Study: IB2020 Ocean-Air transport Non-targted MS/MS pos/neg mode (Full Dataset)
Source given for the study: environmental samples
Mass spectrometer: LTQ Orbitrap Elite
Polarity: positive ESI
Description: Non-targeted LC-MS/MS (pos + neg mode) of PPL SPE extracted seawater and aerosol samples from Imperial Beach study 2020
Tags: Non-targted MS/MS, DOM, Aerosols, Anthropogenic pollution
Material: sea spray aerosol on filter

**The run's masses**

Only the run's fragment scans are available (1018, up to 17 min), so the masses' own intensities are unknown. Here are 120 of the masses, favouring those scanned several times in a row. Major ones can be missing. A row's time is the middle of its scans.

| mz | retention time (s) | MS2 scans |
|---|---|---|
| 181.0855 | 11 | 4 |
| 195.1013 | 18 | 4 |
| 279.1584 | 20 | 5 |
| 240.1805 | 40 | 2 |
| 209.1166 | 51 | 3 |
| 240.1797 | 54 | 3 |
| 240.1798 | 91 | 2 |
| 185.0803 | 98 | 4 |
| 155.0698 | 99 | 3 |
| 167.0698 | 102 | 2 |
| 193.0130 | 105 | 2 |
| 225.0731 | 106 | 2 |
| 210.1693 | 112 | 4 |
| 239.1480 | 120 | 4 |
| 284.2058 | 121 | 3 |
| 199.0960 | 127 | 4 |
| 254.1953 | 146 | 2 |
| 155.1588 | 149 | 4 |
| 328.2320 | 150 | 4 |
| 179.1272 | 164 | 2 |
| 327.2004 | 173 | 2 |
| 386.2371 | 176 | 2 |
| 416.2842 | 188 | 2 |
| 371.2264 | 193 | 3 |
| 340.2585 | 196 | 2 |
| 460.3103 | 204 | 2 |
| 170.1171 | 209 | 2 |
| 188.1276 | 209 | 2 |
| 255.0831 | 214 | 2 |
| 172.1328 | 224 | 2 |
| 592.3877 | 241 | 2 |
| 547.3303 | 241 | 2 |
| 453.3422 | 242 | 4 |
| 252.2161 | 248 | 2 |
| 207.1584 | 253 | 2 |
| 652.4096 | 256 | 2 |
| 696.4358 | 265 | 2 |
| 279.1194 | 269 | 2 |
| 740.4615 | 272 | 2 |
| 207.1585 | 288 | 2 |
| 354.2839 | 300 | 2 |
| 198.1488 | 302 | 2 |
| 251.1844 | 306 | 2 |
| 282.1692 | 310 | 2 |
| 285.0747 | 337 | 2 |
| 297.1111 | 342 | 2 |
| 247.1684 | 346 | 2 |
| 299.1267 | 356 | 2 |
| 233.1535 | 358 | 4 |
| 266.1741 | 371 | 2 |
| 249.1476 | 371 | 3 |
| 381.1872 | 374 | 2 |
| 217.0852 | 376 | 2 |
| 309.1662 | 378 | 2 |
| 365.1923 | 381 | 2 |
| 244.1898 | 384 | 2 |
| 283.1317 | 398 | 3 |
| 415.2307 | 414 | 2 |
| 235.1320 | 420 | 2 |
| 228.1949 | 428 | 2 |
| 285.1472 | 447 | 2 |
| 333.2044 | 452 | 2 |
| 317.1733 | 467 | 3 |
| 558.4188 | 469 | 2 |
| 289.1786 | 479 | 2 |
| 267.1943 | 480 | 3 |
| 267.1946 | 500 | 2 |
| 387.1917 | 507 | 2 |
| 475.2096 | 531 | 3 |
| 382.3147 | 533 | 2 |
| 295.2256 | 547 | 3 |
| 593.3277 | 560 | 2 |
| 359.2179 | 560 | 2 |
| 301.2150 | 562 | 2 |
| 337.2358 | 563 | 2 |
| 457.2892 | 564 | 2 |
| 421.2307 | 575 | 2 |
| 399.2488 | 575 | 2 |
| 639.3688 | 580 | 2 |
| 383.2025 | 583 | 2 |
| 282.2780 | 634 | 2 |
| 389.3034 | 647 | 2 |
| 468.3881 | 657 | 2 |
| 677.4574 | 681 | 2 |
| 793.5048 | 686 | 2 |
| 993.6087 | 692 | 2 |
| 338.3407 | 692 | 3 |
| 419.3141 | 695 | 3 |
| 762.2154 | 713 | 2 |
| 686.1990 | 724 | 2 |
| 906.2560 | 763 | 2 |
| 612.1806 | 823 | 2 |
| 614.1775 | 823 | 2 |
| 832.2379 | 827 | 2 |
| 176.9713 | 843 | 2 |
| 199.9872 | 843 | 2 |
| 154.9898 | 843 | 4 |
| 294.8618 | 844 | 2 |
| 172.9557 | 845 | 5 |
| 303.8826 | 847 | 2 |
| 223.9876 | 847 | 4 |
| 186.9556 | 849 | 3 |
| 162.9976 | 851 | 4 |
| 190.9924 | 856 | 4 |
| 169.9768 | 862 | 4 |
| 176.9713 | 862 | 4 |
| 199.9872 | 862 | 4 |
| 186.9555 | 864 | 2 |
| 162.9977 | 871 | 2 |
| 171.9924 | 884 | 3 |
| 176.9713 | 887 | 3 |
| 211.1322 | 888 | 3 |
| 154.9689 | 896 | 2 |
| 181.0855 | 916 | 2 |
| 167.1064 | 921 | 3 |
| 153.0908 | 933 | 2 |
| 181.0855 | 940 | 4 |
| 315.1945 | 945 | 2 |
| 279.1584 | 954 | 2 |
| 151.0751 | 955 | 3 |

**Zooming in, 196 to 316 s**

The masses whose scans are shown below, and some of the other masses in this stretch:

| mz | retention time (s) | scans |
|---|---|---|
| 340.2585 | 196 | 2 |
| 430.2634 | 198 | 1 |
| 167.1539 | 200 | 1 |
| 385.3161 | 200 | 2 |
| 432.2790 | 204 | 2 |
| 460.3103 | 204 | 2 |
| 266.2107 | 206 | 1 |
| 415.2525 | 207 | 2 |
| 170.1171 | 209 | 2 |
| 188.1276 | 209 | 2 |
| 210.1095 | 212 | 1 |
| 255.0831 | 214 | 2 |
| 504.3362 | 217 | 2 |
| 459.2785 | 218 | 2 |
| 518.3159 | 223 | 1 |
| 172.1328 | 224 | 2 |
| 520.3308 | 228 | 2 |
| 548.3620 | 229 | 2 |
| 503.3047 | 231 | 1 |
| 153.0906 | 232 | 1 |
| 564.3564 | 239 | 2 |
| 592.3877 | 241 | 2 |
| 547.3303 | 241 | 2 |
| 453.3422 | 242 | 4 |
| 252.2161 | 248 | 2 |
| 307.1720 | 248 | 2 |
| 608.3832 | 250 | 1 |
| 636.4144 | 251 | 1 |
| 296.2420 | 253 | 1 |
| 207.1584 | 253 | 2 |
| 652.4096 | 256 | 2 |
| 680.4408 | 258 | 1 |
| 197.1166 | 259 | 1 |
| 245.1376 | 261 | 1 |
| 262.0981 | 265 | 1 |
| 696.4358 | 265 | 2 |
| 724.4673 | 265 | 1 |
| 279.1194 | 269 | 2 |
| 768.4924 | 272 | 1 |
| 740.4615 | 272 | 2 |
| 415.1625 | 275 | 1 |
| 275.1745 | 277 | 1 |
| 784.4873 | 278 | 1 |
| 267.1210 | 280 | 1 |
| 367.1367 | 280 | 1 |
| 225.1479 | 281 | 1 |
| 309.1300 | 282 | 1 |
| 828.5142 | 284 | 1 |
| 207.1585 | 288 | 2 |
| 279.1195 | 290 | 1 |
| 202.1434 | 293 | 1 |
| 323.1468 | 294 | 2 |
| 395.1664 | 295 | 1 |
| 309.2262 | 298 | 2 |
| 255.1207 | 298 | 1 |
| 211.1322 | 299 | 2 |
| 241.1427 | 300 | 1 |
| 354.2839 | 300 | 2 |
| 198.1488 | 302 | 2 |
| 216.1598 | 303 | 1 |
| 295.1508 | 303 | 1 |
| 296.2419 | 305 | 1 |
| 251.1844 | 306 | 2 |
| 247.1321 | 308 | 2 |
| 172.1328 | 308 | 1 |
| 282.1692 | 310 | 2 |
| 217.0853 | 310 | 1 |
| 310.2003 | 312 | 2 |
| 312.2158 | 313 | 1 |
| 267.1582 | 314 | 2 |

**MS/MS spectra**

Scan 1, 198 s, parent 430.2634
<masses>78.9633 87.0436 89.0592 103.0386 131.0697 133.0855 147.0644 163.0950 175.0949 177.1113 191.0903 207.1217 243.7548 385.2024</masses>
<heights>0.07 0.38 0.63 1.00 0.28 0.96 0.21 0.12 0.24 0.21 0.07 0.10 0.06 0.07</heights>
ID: [M+NH4]+ of C18H36O10; best candidate, uncertain: CCOC(=O)COCCOCCOCCOCCOCCOCCOCCO. Class: Carboxylic acids and derivatives.
Annotated peaks:
- 207.1217: C9H19O5+
- 191.0903: C8H15O5+
- 177.1113: C8H17O4+
- 175.0949: C8H15O4+
- 163.0950: C7H15O4+
- 147.0644: C6H11O4+
- 133.0855: C6H13O3+
- 131.0697: C6H11O3+
- 103.0386: C4H7O3+
- 89.0592: C4H9O2+
- 87.0436: C4H7O2+
Ranked candidates for C18H36O10 [M+NH4]+:
- CCOC(=O)COCCOCCOCCOCCOCCOCCOCCO (0.68)
- COC(=O)CCOCCOCCOCCOCCOCCOCCOCCO (0.05)
- not listed (0.27)

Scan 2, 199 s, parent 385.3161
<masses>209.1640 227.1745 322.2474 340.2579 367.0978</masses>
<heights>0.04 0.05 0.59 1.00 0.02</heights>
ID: Mass differences fit C2H7N to 340.2579. Ranked ion formulas (unconfirmed): C20H41N4O3+ 0.58. The first would be C20H40N4O3 as [M+H]+. Under C20H41N4O3+: assigned product ions: 340.2579 C18H34N3O3+, 322.2474 C18H32N3O2+, 227.1745 C12H23N2O2+. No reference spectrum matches.

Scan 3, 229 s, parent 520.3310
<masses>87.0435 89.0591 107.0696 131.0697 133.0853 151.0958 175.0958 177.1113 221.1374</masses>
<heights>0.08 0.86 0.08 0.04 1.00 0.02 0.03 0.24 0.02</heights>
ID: Level 2: undecaethylene glycol | C22H46O12 | [M+NH4]+ | OCCOCCOCCOCCOCCOCCOCCOCCOCCOCCOCCO Regioisomers cannot be ruled out by MS2. (Organic oxygen compounds > Organooxygen compounds).
Annotated peaks:
- 221.1374: C10H21O5+ (piece *CCOCCOCCOCCOCCO)
- 177.1113: C8H17O4+ (piece *CCOCCOCCOCCO)
- 175.0958: C8H15O4+
- 133.0853: C6H13O3+ (piece *CCOCCOCCO)
- 131.0697: C6H11O3+
- 89.0591: C4H9O2+ (piece *CCOCCO)
- 87.0435: C4H7O2+

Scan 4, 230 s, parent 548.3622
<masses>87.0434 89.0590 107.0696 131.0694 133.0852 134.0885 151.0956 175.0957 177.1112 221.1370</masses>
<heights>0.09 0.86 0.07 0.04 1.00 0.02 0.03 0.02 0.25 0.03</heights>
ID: Likely formula C24H50O12 ([M+NH4]+, ion C24H54NO12+). Class: Organooxygen compounds.
Annotated peaks:
- 177.1112: C8H17O4+
- 133.0852: C6H13O3+
- 131.0694: C6H11O3+
- 107.0696: C4H11O3+
- 89.0590: C4H9O2+
- 87.0434: C4H7O2+
Ranked candidates for C24H50O12 [M+NH4]+:
- CCOCCOCCOCCOCCOCCOCCOCCOCCOCCOCCOCCO (in silico) (0.13)
- not listed (0.87)

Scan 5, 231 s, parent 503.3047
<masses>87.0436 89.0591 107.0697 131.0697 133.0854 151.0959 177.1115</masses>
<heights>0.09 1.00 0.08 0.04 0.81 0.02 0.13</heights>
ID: Appears at about the same time as scan 3, and the two masses fit one molecule, C22H46O12, as [M+NH4]+ there and [M+H]+ here. Neutral formula C22H46O12 ([M+H]+); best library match undecaethylene glycol, SMILES OCCOCCOCCOCCOCCOCCOCCOCCOCCOCCOCCO. Compound class: Organooxygen compounds.
Annotated peaks:
- 177.1115: C8H17O4+ (piece *CCOCCOCCOCCO)
- 133.0854: C6H13O3+ (piece *CCOCCOCCO)
- 131.0697: C6H11O3+
- 107.0697: C4H11O3+ (piece *OCCOCCO)
- 89.0591: C4H9O2+ (piece *CCOCCO)
- 87.0436: C4H7O2+

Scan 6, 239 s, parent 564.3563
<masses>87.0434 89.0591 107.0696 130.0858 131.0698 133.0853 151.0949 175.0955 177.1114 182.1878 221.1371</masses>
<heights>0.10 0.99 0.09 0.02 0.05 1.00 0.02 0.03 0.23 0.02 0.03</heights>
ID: C24H50O13, [M+NH4]+: dodecaethylene glycol or an isomer (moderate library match). C(COCCOCCOCCO)OCCOCCOCCOCCOCCOCCOCCOCCO. Class: Organic oxygen compounds / Organooxygen compounds.
Annotated peaks:
- 221.1371: C10H21O5+
- 177.1114: C8H17O4+
- 175.0955: C8H15O4+
- 133.0853: C6H13O3+
- 131.0698: C6H11O3+
- 89.0591: C4H9O2+
- 87.0434: C4H7O2+

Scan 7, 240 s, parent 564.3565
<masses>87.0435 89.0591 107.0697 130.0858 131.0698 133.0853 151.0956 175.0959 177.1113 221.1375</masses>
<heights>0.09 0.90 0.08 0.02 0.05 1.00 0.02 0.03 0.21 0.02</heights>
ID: Tentative: dodecaethylene glycol (C24H50O13, [M+NH4]+), O(CCOCCOCCOCCO)CCOCCOCCOCCOCCOCCOCCOCCO, or a close isomer. Compound class: Organic oxygen compounds > Organooxygen compounds.
Annotated peaks:
- 221.1375: C10H21O5+
- 177.1113: C8H17O4+
- 175.0959: C8H15O4+
- 133.0853: C6H13O3+
- 131.0698: C6H11O3+
- 89.0591: C4H9O2+
- 87.0435: C4H7O2+

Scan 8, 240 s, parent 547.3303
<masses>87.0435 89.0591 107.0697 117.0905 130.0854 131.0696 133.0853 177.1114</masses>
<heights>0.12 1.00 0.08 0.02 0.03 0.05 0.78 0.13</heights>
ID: Appears at about the same time as scan 6, and together they fit one molecule, C24H50O13, as [M+NH4]+ there and [M+H]+ here. Likely dodecaethylene glycol, OCCOCCOCCOCCOCCOCCOCCOCCOCCOCCOCCOCCO (C24H50O13, [M+H]+). Class: Organooxygen compounds.
Annotated peaks:
- 177.1114: C8H17O4+ (piece *CCOCCOCCOCCO)
- 133.0853: C6H13O3+ (piece *CCOCCOCCO)
- 131.0696: C6H11O3+
- 107.0697: C4H11O3+ (piece *OCCOCCO)
- 89.0591: C4H9O2+ (piece *CCOCCO)
- 87.0435: C4H7O2+
Ranked candidates for C24H50O13 [M+H]+:
- dodecaethylene glycol, OCCOCCOCCOCCOCCOCCOCCOCCOCCOCCOCCOCCO (0.84)
- not listed (0.16)

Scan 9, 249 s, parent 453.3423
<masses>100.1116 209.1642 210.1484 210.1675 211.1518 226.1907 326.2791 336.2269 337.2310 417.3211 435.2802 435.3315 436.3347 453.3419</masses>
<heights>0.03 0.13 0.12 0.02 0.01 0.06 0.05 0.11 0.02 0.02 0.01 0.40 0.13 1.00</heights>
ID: Composition C24H45N4O4+; not identified further. Class: Lactams.
Annotated peaks:
- 453.3419: precursor
- 435.3315: C24H43N4O3+
- 336.2269: C18H30N3O3+
- 326.2791: C18H36N3O2+
- 226.1907: C12H24N3O+
- 210.1484: C12H20NO2+
- 209.1642: C12H21N2O+
- 100.1116: C6H14N+

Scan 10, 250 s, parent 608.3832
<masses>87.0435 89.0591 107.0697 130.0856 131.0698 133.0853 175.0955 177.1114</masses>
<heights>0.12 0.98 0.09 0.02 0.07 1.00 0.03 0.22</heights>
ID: [M+NH4]+ of C26H54O14. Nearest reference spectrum HO-PEG13-OH, O(CCOCCO)CCOCCOCCOCCOCCOCCOCCOCCOCCOCCOCCO; the fit is partial, so an isomer is as likely.
Annotated peaks:
- 177.1114: C8H17O4+
- 133.0853: C6H13O3+
- 89.0591: C4H9O2+
- 87.0435: C4H7O2+

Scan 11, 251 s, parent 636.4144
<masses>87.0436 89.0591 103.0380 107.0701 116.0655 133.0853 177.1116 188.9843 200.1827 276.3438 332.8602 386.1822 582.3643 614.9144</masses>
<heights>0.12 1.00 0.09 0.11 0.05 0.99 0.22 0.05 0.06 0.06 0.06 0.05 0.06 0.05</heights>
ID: Likely formula C28H58O14 ([M+NH4]+, ion C28H62NO14+). Class: Organooxygen compounds.
Annotated peaks:
- 177.1116: C8H17O4+
- 133.0853: C6H13O3+
- 107.0701: C4H11O3+
- 103.0380: C4H7O3+
- 89.0591: C4H9O2+
- 87.0436: C4H7O2+
Ranked candidates for C28H58O14 [M+NH4]+:
- CCOCCOCCOCCOCCOCCOCCOCCOCCOCCOCCOCCOCCOCCO (0.19)
- OCCOCCOCCOCCOCCOCCOCCCCOCCOCCOCCOCCOCCOCCO (in silico) (0.13)
- not listed (0.68)

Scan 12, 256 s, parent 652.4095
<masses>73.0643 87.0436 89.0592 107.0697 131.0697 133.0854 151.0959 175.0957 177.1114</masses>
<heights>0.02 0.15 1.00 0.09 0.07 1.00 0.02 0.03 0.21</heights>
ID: [M+NH4]+ of C28H58O15. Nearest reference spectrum HO-PEG14-OH, OCCOCCOCCOCCOCCOCCOCCOCCOCCOCCOCCOCCOCCOCCO; the fit is partial, so an isomer is as likely.
Annotated peaks:
- 177.1114: C8H17O4+
- 175.0957: C8H15O4+
- 133.0854: C6H13O3+
- 131.0697: C6H11O3+
- 89.0592: C4H9O2+
- 87.0436: C4H7O2+
- 73.0643: C4H9O+

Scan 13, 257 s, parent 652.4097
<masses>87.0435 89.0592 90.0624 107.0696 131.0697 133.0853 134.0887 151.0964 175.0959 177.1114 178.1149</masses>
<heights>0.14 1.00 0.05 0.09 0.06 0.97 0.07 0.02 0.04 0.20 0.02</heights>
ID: C28H58O15, [M+NH4]+: HO-PEG14-OH or an isomer (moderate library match). C(COCCOCCOCCOCCOCCOCCOCCOCCOCCOCCOCCOCCO)OCCO.
Annotated peaks:
- 177.1114: C8H17O4+
- 175.0959: C8H15O4+
- 133.0853: C6H13O3+
- 131.0697: C6H11O3+
- 89.0592: C4H9O2+
- 87.0435: C4H7O2+

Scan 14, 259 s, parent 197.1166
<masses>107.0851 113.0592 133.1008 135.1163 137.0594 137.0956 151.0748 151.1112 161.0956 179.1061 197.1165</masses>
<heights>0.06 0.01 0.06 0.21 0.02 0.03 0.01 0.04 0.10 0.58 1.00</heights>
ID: Loliolide, C11H16O3, [M+H]+, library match (level 2). SMILES CC1(C)CC(O)CC2(C)OC(=O)C=C12. Compound class: Organoheterocyclic compounds / Benzofurans.
Annotated peaks:
- 197.1165: precursor
- 179.1061: C11H15O2+
- 161.0956: C11H13O+
- 151.1112: C10H15O+
- 151.0748: C9H11O2+
- 137.0956: C9H13O+
- 137.0594: C8H9O2+
- 135.1163: C10H15+
- 133.1008: C10H13+
- 113.0592: C6H9O2+
- 107.0851: C8H11+

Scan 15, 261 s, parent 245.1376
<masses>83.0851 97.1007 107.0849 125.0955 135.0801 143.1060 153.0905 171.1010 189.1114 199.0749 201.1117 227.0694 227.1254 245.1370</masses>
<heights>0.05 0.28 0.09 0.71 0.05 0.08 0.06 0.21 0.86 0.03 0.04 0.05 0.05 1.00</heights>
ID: Composition C12H21O5+; not identified further.
Annotated peaks:
- 245.1370: precursor
- 201.1117: C10H17O4+
- 189.1114: C9H17O4+
- 171.1010: C9H15O3+
- 153.0905: C9H13O2+
- 143.1060: C8H15O2+
- 135.0801: C9H11O+
- 125.0955: C8H13O+
- 107.0849: C8H11+
- 97.1007: C7H13+
- 83.0851: C6H11+

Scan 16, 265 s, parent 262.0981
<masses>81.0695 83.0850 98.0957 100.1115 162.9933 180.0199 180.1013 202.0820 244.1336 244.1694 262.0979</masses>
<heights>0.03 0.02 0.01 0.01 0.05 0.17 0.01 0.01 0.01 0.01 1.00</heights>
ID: Ranked ion formulas (unconfirmed): C15H17ClNO+ 0.66; C14H17NO2P+ 0.09. Under C15H17ClNO+: fragment formulas: 180.0199 C9H7ClNO+, 162.9933 C9H4ClO+, 98.0957 C6H12N+, 83.0850 C6H11+, 81.0695 C6H9+. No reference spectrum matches.

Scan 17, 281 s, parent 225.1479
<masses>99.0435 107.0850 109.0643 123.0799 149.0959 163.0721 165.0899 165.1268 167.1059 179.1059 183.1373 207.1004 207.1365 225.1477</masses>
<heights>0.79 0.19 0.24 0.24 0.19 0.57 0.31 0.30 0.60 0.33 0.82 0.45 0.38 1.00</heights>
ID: Composition C13H21O3+; not identified further.
Annotated peaks:
- 225.1477: precursor
- 207.1365: C13H19O2+
- 183.1373: C11H19O2+
- 179.1059: C11H15O2+
- 167.1059: C10H15O2+
- 165.1268: C11H17O+
- 165.0899: C10H13O2+
- 149.0959: C10H13O+
- 123.0799: C8H11O+
- 109.0643: C7H9O+
- 107.0850: C8H11+
- 99.0435: C5H7O2+

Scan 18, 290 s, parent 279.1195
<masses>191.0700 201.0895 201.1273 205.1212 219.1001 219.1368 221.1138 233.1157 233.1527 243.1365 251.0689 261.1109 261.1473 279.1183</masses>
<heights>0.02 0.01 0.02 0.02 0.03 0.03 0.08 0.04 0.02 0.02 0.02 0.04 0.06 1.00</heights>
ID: Composition C13H20NaO5+; not identified further. Another ion of the same compound would help confirm this.
Annotated peaks:
- 279.1183: precursor
- 221.1138: C11H18NaO3+
- 219.1001: C13H15O3+
- 205.1212: C13H17O2+
- 201.0895: C13H13O2+
- 191.0700: C11H11O3+

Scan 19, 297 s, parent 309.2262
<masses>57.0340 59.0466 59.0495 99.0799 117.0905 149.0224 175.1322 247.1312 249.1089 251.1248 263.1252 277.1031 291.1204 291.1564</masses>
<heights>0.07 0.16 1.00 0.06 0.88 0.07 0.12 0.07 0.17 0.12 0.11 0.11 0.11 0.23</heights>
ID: Likely formula C15H32O6 ([M+H]+, ion C15H33O6+). Class: Organooxygen compounds.
Annotated peaks:
- 175.1322: C9H19O3+
- 117.0905: C6H13O2+
- 99.0799: C6H11O+
- 59.0495: C3H7O+
- 57.0340: C3H5O+

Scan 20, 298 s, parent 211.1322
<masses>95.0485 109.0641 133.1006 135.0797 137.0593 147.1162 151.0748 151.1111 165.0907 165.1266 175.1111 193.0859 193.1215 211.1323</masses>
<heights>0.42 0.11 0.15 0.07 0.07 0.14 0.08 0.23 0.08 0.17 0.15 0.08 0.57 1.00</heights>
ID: Likely formula C12H18O3 ([M+H]+, ion C12H19O3+).
Annotated peaks:
- 211.1323: precursor
- 193.1215: C12H17O2+
- 175.1111: C12H15O+
- 165.1266: C11H17O+
- 165.0907: C10H13O2+
- 151.1111: C10H15O+
- 151.0748: C9H11O2+
- 147.1162: C11H15+
- 137.0593: C8H9O2+
- 135.0797: C9H11O+
- 133.1006: C10H13+
- 109.0641: C7H9O+
- 95.0485: C6H7O+

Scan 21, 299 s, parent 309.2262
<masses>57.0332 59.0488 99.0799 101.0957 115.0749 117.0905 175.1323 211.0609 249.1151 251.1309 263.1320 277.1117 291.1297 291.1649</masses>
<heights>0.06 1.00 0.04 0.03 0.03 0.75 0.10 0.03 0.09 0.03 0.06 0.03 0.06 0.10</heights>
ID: Likely formula C15H32O6 ([M+H]+, ion C15H33O6+). Class: Organooxygen compounds.
Annotated peaks:
- 175.1323: C9H19O3+
- 117.0905: C6H13O2+
- 99.0799: C6H11O+
- 59.0488: C3H7O+
- 57.0332: C3H5O+

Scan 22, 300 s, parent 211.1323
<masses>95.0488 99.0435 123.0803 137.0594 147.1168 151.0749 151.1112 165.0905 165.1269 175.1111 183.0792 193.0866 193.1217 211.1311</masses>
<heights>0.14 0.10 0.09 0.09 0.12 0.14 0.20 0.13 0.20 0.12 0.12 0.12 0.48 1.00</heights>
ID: Composition C12H19O3+; not identified further.
Annotated peaks:
- 211.1311: precursor
- 193.1217: C12H17O2+
- 175.1111: C12H15O+
- 165.1269: C11H17O+
- 165.0905: C10H13O2+
- 151.1112: C10H15O+
- 151.0749: C9H11O2+
- 147.1168: C11H15+
- 137.0594: C8H9O2+
- 123.0803: C8H11O+
- 99.0435: C5H7O2+
- 95.0488: C6H7O+

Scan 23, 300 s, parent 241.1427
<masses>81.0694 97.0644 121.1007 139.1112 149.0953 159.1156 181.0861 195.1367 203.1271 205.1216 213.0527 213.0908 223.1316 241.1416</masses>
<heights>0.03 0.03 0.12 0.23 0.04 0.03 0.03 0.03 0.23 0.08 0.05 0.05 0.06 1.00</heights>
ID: Best ion formula, uncertain: C13H21O4+.
Annotated peaks:
- 241.1416: precursor
- 223.1316: C13H19O3+
- 205.1216: C13H17O2+
- 203.1271: C10H19O4+
- 195.1367: C12H19O2+
- 181.0861: C10H13O3+
- 159.1156: C12H15+
- 149.0953: C10H13O+
- 139.1112: C9H15O+
- 121.1007: C9H13+
- 97.0644: C6H9O+
- 81.0694: C6H9+

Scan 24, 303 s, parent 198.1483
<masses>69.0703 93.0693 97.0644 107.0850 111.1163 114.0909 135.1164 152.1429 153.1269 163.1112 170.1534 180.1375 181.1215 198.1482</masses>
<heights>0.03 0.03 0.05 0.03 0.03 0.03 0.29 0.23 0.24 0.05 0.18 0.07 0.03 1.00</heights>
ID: Composition C11H20NO2+; not identified further.
Annotated peaks:
- 198.1482: precursor
- 181.1215: C11H17O2+
- 180.1375: C11H18NO+
- 170.1534: C10H20NO+
- 163.1112: C11H15O+
- 153.1269: C10H17O+
- 152.1429: C10H18N+
- 135.1164: C10H15+
- 114.0909: C6H12NO+
- 111.1163: C8H15+
- 107.0850: C8H11+
- 97.0644: C6H9O+
- 93.0693: C7H9+
- 69.0703: C5H9+

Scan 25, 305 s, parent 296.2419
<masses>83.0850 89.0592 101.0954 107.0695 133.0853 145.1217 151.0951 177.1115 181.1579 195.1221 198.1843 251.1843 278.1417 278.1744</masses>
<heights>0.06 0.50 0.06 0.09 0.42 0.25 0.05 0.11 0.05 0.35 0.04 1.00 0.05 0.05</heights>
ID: Likely formula C14H30O5 ([M+NH4]+, ion C14H34NO5+).
Annotated peaks:
- 251.1843: C12H27O5+
- 198.1843: C12H24NO+
- 195.1221: C8H19O5+
- 181.1579: C12H21O+
- 151.0951: C6H15O4+
- 145.1217: C8H17O2+
- 133.0853: C6H13O3+
- 107.0695: C4H11O3+
- 101.0954: C6H13O+
- 89.0592: C4H9O2+
- 83.0850: C6H11+
Ranked candidates for C14H30O5 [M+NH4]+:
- 1-[2-[2-[2-(2-ethoxyethoxy)ethoxy]ethoxy]ethoxy]butane, CCCCOCCOCCOCCOCCOCC (0.36)
- not listed (0.64)

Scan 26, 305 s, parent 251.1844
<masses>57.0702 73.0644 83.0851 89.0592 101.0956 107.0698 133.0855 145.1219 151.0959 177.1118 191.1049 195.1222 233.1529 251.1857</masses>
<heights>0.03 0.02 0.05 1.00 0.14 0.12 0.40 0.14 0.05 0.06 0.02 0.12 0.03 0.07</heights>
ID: C12H26O5, seen as [M+H]+. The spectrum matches Tetraethyleneglycol monobutyl ether, CCCCOCCOCCOCCOCCO (MSI level 2).
Annotated peaks:
- 251.1857: precursor
- 195.1222: C8H19O5+ (piece *OCCOCCOCCOCCO)
- 177.1118: C8H17O4+ (piece *CCOCCOCCOCCO)
- 151.0959: C6H15O4+ (piece *OCCOCCOCCO)
- 145.1219: C8H17O2+ (piece *CCOCCOCCCC)
- 133.0855: C6H13O3+ (piece *CCOCCOCCO)
- 107.0698: C4H11O3+ (piece *OCCOCCO)
- 101.0956: C6H13O+ (piece *CCOCCCC)
- 89.0592: C4H9O2+ (piece *CCOCCO)
- 83.0851: C6H11+
- 73.0644: C4H9O+ (piece *OCCCC)
- 57.0702: C4H9+ (piece *CCCC)

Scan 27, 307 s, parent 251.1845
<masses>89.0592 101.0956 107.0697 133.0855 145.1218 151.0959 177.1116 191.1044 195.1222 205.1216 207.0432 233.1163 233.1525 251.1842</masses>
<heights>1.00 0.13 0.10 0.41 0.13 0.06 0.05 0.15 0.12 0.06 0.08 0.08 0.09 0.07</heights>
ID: Level 3: C12H26O5 | [M+H]+ | Tetraethyleneglycol monobutyl ether or isomer | CCCCOCCOCCOCCOCCO.
Annotated peaks:
- 251.1842: precursor
- 195.1222: C8H19O5+
- 177.1116: C8H17O4+
- 151.0959: C6H15O4+
- 145.1218: C8H17O2+
- 133.0855: C6H13O3+
- 107.0697: C4H11O3+
- 101.0956: C6H13O+
- 89.0592: C4H9O2+

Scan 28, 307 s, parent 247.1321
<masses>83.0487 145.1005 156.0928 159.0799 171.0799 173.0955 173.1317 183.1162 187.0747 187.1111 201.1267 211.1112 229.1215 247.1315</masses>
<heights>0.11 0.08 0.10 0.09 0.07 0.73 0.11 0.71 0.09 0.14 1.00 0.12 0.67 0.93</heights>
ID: Composition C15H19O3+; not identified further. Class: Prenol lipids.
Annotated peaks:
- 247.1315: precursor
- 229.1215: C15H17O2+
- 211.1112: C15H15O+
- 201.1267: C14H17O+
- 187.1111: C13H15O+
- 187.0747: C12H11O2+
- 183.1162: C14H15+
- 173.1317: C13H17+
- 173.0955: C12H13O+
- 171.0799: C12H11O+
- 159.0799: C11H11O+
- 156.0928: C12H12+•
- 145.1005: C11H13+
- 83.0487: C5H7O+

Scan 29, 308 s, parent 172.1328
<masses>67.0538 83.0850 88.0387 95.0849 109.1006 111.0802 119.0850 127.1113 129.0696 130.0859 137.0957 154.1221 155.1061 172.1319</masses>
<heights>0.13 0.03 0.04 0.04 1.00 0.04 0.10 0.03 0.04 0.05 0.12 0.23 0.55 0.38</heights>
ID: Composition C9H18NO2+; not identified further. Class: Lactones.
Annotated peaks:
- 172.1319: precursor
- 155.1061: C9H15O2+
- 154.1221: C9H16NO+
- 137.0957: C9H13O+
- 130.0859: C6H12NO2+
- 119.0850: C9H11+
- 109.1006: C8H13+
- 95.0849: C7H11+
- 67.0538: C5H7+

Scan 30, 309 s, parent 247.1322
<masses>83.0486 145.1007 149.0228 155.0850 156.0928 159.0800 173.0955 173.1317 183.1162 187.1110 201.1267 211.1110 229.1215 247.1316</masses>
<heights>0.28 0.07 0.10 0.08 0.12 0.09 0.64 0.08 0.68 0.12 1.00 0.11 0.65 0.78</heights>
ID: Composition C15H19O3+; not identified further. Class: Prenol lipids.
Annotated peaks:
- 247.1316: precursor
- 229.1215: C15H17O2+
- 211.1110: C15H15O+
- 201.1267: C14H17O+
- 187.1110: C13H15O+
- 183.1162: C14H15+
- 173.1317: C13H17+
- 173.0955: C12H13O+
- 159.0800: C11H11O+
- 156.0928: C12H12+•
- 155.0850: C12H11+
- 149.0228: C8H5O3+
- 145.1007: C11H13+
- 83.0486: C5H7O+

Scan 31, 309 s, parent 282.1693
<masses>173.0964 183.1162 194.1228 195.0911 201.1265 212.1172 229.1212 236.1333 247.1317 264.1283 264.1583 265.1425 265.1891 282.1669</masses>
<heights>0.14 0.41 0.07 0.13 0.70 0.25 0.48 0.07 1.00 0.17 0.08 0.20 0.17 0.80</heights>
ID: Likely formula C15H20O4 ([M+NH4]+, ion C15H24NO4+).
Annotated peaks:
- 282.1669: precursor
- 265.1425: C15H21O4+
- 264.1583: C15H22NO3+
- 247.1317: C15H19O3+
- 229.1212: C15H17O2+
- 201.1265: C14H17O+
- 183.1162: C14H15+

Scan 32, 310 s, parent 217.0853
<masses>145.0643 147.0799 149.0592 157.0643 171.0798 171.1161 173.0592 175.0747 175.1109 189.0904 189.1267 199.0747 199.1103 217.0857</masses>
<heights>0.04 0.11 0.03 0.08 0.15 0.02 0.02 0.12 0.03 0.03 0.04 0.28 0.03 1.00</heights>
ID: Composition C13H13O3+; not identified further.
Annotated peaks:
- 217.0857: precursor
- 199.0747: C13H11O2+
- 189.0904: C12H13O2+
- 175.0747: C11H11O2+
- 173.0592: C11H9O2+
- 171.0798: C12H11O+
- 157.0643: C11H9O+
- 149.0592: C9H9O2+
- 147.0799: C10H11O+
- 145.0643: C10H9O+

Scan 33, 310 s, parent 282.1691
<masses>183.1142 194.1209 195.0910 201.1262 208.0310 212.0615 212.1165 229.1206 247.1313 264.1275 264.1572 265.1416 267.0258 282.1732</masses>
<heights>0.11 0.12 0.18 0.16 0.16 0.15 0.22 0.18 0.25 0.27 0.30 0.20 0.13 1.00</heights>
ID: Mass differences fit NH3 to 265.1416, H2O + NH3 to 247.1313. No confident formula. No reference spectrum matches.

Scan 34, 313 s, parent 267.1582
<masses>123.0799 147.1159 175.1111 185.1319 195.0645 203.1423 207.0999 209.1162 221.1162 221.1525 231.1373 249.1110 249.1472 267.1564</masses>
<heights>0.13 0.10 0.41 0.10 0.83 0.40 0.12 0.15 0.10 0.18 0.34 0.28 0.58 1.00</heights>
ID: Composition C15H23O4+; not identified further.
Annotated peaks:
- 267.1564: precursor
- 249.1472: C15H21O3+
- 231.1373: C15H19O2+
- 221.1525: C14H21O2+
- 221.1162: C13H17O3+
- 209.1162: C12H17O3+
- 207.0999: C12H15O3+
- 203.1423: C14H19O+
- 195.0645: C10H11O4+
- 185.1319: C14H17+
- 175.1111: C12H15O+
- 147.1159: C11H15+
- 123.0799: C8H11O+

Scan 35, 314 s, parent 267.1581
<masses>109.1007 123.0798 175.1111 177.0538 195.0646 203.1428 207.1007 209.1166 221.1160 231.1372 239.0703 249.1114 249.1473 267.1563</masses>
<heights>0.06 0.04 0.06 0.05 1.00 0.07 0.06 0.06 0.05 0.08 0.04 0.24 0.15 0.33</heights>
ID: Composition C15H23O4+; not identified further.
Annotated peaks:
- 267.1563: precursor
- 249.1473: C15H21O3+
- 231.1372: C15H19O2+
- 221.1160: C13H17O3+
- 209.1166: C12H17O3+
- 207.1007: C12H15O3+
- 203.1428: C14H19O+
- 195.0646: C10H11O4+
- 175.1111: C12H15O+
- 123.0798: C8H11O+
- 109.1007: C8H13+

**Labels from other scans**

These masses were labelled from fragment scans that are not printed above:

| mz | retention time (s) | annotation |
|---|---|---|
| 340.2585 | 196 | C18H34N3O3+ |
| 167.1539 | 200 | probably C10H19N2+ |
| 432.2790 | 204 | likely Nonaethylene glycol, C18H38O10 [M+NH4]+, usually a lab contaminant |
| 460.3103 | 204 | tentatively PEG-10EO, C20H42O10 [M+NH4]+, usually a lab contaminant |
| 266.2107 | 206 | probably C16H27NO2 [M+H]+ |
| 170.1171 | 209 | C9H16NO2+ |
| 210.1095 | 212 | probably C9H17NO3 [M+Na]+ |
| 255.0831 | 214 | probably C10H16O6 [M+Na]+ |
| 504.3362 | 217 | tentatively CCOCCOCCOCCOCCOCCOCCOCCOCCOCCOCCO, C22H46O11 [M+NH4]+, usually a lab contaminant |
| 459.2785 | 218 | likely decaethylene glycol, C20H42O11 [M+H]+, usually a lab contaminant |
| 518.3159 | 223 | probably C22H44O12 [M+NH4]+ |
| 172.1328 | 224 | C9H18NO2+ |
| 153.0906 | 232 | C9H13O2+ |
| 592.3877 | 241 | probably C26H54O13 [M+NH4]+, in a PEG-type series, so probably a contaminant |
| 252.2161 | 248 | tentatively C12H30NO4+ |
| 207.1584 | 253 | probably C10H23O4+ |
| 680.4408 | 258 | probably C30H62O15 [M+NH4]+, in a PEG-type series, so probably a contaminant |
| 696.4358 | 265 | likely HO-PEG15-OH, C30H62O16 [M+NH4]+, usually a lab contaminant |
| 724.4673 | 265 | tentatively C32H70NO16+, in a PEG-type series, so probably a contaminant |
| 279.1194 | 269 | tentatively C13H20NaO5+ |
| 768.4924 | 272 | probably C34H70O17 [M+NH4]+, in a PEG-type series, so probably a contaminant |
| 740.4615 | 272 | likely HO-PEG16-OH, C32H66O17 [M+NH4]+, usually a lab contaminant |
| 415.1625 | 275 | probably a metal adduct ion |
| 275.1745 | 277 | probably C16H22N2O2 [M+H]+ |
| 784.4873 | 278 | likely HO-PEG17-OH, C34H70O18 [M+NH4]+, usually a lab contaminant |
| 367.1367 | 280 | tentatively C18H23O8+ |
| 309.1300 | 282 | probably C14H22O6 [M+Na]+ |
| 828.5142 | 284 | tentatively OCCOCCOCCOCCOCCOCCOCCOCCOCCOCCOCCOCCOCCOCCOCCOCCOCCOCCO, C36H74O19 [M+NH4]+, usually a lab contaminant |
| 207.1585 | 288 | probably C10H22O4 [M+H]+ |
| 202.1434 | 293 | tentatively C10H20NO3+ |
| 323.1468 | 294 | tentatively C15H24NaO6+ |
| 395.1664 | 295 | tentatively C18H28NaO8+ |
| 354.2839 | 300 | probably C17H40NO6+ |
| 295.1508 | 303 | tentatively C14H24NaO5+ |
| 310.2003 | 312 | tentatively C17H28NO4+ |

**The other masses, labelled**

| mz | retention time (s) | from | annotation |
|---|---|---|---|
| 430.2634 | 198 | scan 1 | tentatively CCOC(=O)COCCOCCOCCOCCOCCOCCOCCO, C18H36O10 [M+NH4]+, usually a lab contaminant |
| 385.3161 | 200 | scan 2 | no label |
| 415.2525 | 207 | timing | probably [M+H]+ of the molecule that gives 432.2790 (likely Nonaethylene glycol), usually a lab contaminant |
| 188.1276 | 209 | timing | probably [M+H]+ of the molecule that gives 210.1095 (C9H17NO3) |
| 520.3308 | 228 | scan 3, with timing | probably [M+NH4]+ of the molecule that gives 503.3047 (putatively undecaethylene glycol), usually a lab contaminant |
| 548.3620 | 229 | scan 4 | probably C24H50O12 [M+NH4]+, in a PEG-type series, so probably a contaminant |
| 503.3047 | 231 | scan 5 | putatively undecaethylene glycol, C22H46O12 [M+H]+, usually a lab contaminant |
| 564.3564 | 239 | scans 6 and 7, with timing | probably [M+NH4]+ of the molecule that gives 547.3303 (likely dodecaethylene glycol), usually a lab contaminant |
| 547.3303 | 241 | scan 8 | likely dodecaethylene glycol, C24H50O13 [M+H]+, usually a lab contaminant |
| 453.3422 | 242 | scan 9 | C24H45N4O4+ |
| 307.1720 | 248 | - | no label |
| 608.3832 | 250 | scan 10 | tentatively HO-PEG13-OH or an isomer, C26H54O14 [M+NH4]+, usually a lab contaminant |
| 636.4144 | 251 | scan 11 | probably C28H58O14 [M+NH4]+, in a PEG-type series, so probably a contaminant |
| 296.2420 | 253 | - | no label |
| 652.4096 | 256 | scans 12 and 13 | tentatively HO-PEG14-OH or an isomer, C28H58O15 [M+NH4]+, usually a lab contaminant |
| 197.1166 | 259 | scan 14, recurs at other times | putatively Loliolide, C11H16O3 [M+H]+ (perhaps background, or a peak's tail) |
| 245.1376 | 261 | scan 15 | C12H21O5+ |
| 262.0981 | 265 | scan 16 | no label |
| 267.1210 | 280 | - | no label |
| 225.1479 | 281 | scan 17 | C13H21O3+ |
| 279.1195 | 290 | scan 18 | probably C13H20NaO5+ |
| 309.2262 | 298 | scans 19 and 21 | probably C15H32O6 [M+H]+ |
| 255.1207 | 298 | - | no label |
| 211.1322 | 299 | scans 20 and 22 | probably C12H18O3 [M+H]+ |
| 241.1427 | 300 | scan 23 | tentatively C13H21O4+ |
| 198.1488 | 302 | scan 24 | C11H20NO2+ |
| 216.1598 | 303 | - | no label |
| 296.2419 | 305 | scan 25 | probably C14H30O5 [M+NH4]+ |
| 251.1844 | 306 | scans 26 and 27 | putatively Tetraethyleneglycol monobutyl ether, C12H26O5 [M+H]+, usually a lab contaminant |
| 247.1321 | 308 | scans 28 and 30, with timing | probably [M+H-H2O]+ of the molecule that gives 282.1692 (C15H20O4) |
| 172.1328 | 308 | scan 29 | C9H18NO2+ |
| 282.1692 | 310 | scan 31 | probably C15H20O4 [M+NH4]+ |
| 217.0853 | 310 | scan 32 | C13H13O3+ |
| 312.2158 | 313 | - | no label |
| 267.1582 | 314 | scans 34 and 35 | C15H23O4+ |

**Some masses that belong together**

- At 204 s, 2 masses probably come from one molecule, likely Nonaethylene glycol (C18H38O10), usually a lab contaminant: 432.2790 [M+NH4]+ and 415.2525 [M+H]+.
- At 212 s, 2 masses probably come from one molecule, C9H17NO3: 210.1095 [M+Na]+ and 188.1276 [M+H]+.
- At 231 s, 2 masses probably come from one molecule, putatively undecaethylene glycol (C22H46O12), usually a lab contaminant: 503.3047 [M+H]+ and 520.3308 [M+NH4]+.
- At 241 s, 2 masses probably come from one molecule, likely dodecaethylene glycol (C24H50O13), usually a lab contaminant: 547.3303 [M+H]+ and 564.3564 [M+NH4]+.
- At 310 s, 2 masses probably come from one molecule, C15H20O4: 282.1692 [M+NH4]+ and 247.1321 [M+H-H2O]+.